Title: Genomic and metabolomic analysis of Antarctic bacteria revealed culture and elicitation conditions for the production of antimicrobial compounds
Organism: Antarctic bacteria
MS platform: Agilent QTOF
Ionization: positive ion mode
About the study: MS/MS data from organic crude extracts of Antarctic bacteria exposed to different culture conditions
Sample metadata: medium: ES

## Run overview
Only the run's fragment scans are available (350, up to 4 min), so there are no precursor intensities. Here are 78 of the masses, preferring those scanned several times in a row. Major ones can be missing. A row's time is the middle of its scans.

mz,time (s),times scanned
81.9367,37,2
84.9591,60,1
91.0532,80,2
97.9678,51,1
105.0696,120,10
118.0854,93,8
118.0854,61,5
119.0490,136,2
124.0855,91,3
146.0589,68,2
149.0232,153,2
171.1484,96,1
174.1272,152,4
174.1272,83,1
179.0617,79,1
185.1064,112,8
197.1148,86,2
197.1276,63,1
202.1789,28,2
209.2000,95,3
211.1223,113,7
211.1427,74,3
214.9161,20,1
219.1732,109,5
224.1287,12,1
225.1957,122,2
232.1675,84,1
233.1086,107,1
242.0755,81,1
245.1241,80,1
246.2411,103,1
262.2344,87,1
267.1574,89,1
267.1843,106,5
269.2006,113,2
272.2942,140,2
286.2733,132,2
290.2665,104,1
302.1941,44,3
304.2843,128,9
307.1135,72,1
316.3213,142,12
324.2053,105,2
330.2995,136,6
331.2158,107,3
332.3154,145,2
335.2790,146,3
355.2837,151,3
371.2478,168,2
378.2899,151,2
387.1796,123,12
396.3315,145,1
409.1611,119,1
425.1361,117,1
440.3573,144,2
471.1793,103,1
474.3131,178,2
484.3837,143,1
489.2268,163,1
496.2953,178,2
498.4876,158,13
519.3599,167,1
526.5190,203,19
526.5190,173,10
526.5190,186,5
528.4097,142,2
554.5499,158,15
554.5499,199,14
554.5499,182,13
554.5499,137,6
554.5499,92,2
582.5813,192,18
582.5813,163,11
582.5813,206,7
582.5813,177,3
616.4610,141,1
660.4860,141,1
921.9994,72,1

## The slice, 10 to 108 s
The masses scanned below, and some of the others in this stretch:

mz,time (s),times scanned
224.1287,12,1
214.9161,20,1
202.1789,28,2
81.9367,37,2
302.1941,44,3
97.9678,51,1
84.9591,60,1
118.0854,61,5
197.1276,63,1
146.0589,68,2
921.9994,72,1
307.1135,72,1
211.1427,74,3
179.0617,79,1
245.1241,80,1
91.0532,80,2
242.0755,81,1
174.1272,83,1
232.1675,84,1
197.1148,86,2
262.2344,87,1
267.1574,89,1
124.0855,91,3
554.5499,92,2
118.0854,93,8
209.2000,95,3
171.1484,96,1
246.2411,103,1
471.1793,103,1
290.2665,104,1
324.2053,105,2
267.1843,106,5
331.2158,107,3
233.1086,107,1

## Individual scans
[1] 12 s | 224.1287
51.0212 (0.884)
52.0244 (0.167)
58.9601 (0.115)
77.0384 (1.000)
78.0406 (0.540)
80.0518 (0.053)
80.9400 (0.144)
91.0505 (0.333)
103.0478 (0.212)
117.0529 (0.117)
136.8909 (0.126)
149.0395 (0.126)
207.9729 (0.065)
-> Composition C12H18NO3+; not identified further. A better scan would help confirm this.
Assigned peaks:
51.0212 C4H3+
77.0384 C6H5+
117.0529 C5H9O3+

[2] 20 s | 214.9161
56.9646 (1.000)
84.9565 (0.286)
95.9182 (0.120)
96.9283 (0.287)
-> Reads as inorganic or metal-containing ion.

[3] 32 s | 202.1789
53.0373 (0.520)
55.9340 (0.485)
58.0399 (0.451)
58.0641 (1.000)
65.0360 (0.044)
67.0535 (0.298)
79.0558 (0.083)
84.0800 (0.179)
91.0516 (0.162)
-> Ion formula probably C11H24NO2+.
Chance of each structure for C11H23NO2 [M+H]+:
2-(dimethylamino)-1-(2,2-dimethyloxan-4-yl)ethanol, CN(C)CC(O)C1CCOC(C)(C)C1 0.11
none of these 0.89
Assigned peaks:
53.0373 C4H5+
58.0641 C3H8N+
67.0535 C5H7+
84.0800 C5H10N+

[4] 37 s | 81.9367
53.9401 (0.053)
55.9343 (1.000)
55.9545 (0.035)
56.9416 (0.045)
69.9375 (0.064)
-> Reads as inorganic or metal-containing ion.

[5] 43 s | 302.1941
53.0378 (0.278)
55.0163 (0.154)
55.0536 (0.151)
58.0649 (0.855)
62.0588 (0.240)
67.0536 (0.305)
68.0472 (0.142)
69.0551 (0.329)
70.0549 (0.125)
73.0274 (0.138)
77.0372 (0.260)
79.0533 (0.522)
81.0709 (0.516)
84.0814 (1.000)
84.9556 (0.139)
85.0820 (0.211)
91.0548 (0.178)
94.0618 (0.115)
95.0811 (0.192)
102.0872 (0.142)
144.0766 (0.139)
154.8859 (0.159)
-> Likely formula C15H27NO5 ([M+H]+, ion C15H28NO5+).
Chance of each structure for C15H27NO5 [M+H]+:
CC1(C)CC(OC(=O)CCC(=O)O)CC(C)(C)N1CCO 0.11
CC1(C)CC(O)CC(C)(C)N1CCOC(=O)CCC(=O)O 0.04
none of these 0.85
Assigned peaks:
53.0378 C4H5+
55.0163 C3H3O+
55.0536 C4H7+
58.0649 C3H8N+
62.0588 C2H8NO+
67.0536 C5H7+
73.0274 C3H5O2+
77.0372 C6H5+
79.0533 C6H7+
81.0709 C6H9+
84.0814 C5H10N+
91.0548 C7H7+

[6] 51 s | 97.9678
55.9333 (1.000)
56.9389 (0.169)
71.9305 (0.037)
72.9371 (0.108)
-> Reads as inorganic or metal-containing ion.

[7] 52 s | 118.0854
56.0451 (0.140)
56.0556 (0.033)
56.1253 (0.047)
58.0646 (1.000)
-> Composition C5H12NO2+; not identified further.
Assigned peaks:
58.0646 C3H8N+

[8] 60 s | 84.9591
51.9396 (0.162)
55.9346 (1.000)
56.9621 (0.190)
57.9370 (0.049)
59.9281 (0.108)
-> Reads as inorganic or metal-containing ion.

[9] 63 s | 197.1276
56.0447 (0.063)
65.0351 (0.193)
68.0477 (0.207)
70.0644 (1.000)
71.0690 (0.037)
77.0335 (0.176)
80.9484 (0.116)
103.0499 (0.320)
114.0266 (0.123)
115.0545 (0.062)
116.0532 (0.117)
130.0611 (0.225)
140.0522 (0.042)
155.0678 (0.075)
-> Likely formula C10H16N2O2 ([M+H]+, ion C10H17N2O2+).
Assigned peaks:
68.0477 C4H6N+
70.0644 C4H8N+
103.0499 C3H7N2O2+
115.0545 C9H7+

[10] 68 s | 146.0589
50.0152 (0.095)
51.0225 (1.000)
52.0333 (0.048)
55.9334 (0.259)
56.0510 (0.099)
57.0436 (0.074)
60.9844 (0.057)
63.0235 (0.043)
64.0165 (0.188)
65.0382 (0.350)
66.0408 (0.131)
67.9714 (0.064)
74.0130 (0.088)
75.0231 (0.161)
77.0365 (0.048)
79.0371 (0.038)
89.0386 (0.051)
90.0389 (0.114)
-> Composition C9H8NO+; not identified further. A better scan would help confirm this.
Assigned peaks:
51.0225 C4H3+
63.0235 C5H3+
64.0165 C4H2N+
65.0382 C5H5+
89.0386 C7H5+

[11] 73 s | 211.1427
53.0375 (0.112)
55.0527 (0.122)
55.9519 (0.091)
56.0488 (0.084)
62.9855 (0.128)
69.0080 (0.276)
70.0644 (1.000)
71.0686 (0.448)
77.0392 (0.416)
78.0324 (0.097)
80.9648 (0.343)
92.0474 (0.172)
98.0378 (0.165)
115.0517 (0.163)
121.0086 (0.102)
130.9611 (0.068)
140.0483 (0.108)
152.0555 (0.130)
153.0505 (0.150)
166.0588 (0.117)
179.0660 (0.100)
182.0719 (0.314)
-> Composition C11H19N2O2+; not identified further. A better scan would help confirm this. Much of the strong signal is not assigned to this ion.

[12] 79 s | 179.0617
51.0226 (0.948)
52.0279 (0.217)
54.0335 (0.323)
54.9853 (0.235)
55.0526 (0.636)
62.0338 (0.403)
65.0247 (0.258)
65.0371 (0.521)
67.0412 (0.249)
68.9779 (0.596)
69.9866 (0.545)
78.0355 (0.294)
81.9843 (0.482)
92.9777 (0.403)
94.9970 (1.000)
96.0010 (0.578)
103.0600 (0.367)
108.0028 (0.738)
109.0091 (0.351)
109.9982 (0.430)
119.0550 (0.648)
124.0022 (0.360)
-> Likely formula C9H10N2S ([M+H]+, ion C9H11N2S+). A better scan would help confirm this.
Assigned peaks:
51.0226 C4H3+
54.0335 C3H4N+
55.0526 C4H7+
65.0371 C5H5+
68.9779 C3HS+

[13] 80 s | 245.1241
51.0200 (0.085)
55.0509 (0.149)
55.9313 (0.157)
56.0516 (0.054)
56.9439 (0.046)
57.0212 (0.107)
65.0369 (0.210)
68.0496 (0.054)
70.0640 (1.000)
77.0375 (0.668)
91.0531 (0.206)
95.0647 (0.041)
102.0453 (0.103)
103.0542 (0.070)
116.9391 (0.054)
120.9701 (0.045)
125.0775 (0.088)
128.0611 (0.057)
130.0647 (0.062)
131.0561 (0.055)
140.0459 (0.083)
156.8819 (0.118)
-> Fragments with one fitting formula: 103.0542 C8H7+, 70.0640 C4H8N+, 68.0496 C4H6N+. No formula scored well. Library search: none.

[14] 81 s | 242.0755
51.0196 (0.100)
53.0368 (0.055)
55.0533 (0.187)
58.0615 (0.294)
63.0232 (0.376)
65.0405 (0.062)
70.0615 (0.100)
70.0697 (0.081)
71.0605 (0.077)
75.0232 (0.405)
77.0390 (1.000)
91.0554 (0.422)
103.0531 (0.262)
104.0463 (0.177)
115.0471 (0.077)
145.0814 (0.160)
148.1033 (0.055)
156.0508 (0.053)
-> Tentative formulas, best first: C9H12N3O5+ 0.65. The first would be C9H11N3O5 as [M+H]+. Assuming C9H12N3O5+: peaks explained: 103.0531 C8H7+, 91.0554 C7H7+, 77.0390 C6H5+, 71.0605 C3H7N2+, 63.0232 C5H3+, 55.0533 C4H7+, 53.0368 C4H5+. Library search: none.

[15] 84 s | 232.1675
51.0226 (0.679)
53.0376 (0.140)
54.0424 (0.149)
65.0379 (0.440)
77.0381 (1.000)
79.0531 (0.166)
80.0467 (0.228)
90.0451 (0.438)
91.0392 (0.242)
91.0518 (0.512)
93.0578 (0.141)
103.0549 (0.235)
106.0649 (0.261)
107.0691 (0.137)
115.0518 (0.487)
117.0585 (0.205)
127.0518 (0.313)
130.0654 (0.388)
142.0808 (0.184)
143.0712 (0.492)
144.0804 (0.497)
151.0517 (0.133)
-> Fragments with one fitting formula: 144.0804 C10H10N+, 130.0654 C9H8N+, 106.0649 C7H8N+. No formula scored well. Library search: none.

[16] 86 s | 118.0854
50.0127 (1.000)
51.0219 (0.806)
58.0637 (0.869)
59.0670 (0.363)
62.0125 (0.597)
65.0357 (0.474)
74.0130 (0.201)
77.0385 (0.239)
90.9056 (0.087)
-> Composition C5H12NO2+; not identified further. A better scan would help confirm this. Much of the strong signal is not assigned to this ion.

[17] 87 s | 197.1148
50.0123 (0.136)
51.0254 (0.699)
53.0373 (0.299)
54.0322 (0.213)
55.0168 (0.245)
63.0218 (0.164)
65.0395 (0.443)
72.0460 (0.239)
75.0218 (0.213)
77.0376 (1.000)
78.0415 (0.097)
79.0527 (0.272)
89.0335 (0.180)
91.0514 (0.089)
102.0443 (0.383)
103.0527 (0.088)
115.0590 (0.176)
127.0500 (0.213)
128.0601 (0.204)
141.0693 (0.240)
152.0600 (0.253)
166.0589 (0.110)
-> Likely formula C11H16O3 ([M+H]+, ion C11H17O3+). A better scan would help confirm this.
Assigned peaks:
53.0373 C4H5+
55.0168 C3H3O+
63.0218 C5H3+
65.0395 C5H5+
77.0376 C6H5+
79.0527 C6H7+
103.0527 C8H7+

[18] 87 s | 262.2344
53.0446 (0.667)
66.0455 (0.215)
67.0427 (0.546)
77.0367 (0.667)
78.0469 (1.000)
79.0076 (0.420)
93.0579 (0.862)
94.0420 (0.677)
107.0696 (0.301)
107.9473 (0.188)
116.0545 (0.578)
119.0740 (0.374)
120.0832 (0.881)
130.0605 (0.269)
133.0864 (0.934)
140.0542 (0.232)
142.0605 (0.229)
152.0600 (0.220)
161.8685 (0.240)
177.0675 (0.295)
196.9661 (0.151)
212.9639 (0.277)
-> Ion formula probably C14H32NO3+. A better scan would help confirm this.

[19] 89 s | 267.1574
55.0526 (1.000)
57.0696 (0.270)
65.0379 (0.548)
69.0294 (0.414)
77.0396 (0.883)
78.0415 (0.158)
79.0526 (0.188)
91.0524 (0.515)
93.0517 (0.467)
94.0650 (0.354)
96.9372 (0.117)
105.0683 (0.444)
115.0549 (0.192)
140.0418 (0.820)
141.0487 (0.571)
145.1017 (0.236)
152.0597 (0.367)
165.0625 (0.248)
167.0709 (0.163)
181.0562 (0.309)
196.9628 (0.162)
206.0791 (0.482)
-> Ion formula probably C15H23O4+. A better scan would help confirm this. Much of the strong signal is not assigned to this ion.

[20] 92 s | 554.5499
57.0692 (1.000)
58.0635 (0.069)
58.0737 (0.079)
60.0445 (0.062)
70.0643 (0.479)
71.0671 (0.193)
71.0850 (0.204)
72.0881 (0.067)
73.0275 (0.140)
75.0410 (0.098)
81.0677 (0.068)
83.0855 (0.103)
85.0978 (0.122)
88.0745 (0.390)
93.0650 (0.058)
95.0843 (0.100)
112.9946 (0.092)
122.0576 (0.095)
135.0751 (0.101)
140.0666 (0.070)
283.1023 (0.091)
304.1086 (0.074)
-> Ion formula probably C35H72NO3+.
Assigned peaks:
57.0692 C4H9+
71.0850 C5H11+
73.0275 C3H5O2+
83.0855 C6H11+
95.0843 C7H11+

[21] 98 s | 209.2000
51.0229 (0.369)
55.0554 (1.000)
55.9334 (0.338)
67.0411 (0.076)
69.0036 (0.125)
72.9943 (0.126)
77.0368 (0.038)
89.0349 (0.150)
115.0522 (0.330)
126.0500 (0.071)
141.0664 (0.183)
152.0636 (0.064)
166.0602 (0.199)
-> Composition C13H25N2+; not identified further. A better scan would help confirm this. Much of the strong signal is not assigned to this ion.

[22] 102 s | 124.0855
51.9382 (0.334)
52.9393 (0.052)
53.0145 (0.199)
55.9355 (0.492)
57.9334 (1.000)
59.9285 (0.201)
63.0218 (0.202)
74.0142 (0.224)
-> Reads as inorganic or metal-containing ion. A better scan would help confirm this.

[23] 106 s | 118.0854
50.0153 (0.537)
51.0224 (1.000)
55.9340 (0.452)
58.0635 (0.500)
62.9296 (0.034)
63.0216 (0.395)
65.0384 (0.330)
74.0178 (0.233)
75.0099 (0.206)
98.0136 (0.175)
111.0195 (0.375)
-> Ion formula probably C5H12NO2+.
Assigned peaks:
51.0224 C4H3+
58.0635 C3H8N+
65.0384 C5H5+

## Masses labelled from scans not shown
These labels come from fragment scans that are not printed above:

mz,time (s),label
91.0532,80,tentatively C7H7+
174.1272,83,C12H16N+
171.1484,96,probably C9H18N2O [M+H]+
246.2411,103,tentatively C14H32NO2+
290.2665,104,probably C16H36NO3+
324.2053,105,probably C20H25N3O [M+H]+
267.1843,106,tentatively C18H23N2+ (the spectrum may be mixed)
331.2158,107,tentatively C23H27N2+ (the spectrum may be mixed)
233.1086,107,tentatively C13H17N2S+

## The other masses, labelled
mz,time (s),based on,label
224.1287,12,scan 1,probably C12H18NO3+
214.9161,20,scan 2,probably an inorganic or metal-containing ion
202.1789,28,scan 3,tentatively C11H24NO2+
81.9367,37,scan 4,probably an inorganic or metal-containing ion
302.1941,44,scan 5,probably C15H27NO5 [M+H]+
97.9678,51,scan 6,probably an inorganic or metal-containing ion
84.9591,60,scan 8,probably an inorganic or metal-containing ion
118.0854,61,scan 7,C5H12NO2+
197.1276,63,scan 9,probably C10H16N2O2 [M+H]+
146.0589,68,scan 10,probably C9H8NO+
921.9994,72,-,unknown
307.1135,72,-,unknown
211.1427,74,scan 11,probably C11H19N2O2+ (the spectrum may be mixed)
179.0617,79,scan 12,probably C9H10N2S [M+H]+
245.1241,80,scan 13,unknown
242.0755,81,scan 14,unknown
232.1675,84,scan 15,unknown
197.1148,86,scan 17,probably C11H16O3 [M+H]+
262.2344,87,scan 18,tentatively C14H32NO3+
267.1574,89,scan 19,tentatively C15H23O4+ (the spectrum may be mixed)
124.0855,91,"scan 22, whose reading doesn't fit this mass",unknown
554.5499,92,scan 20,tentatively C35H72NO3+
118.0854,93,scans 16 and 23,probably C5H12NO2+ (the spectrum may be mixed)
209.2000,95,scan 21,probably C13H25N2+ (the spectrum may be mixed)
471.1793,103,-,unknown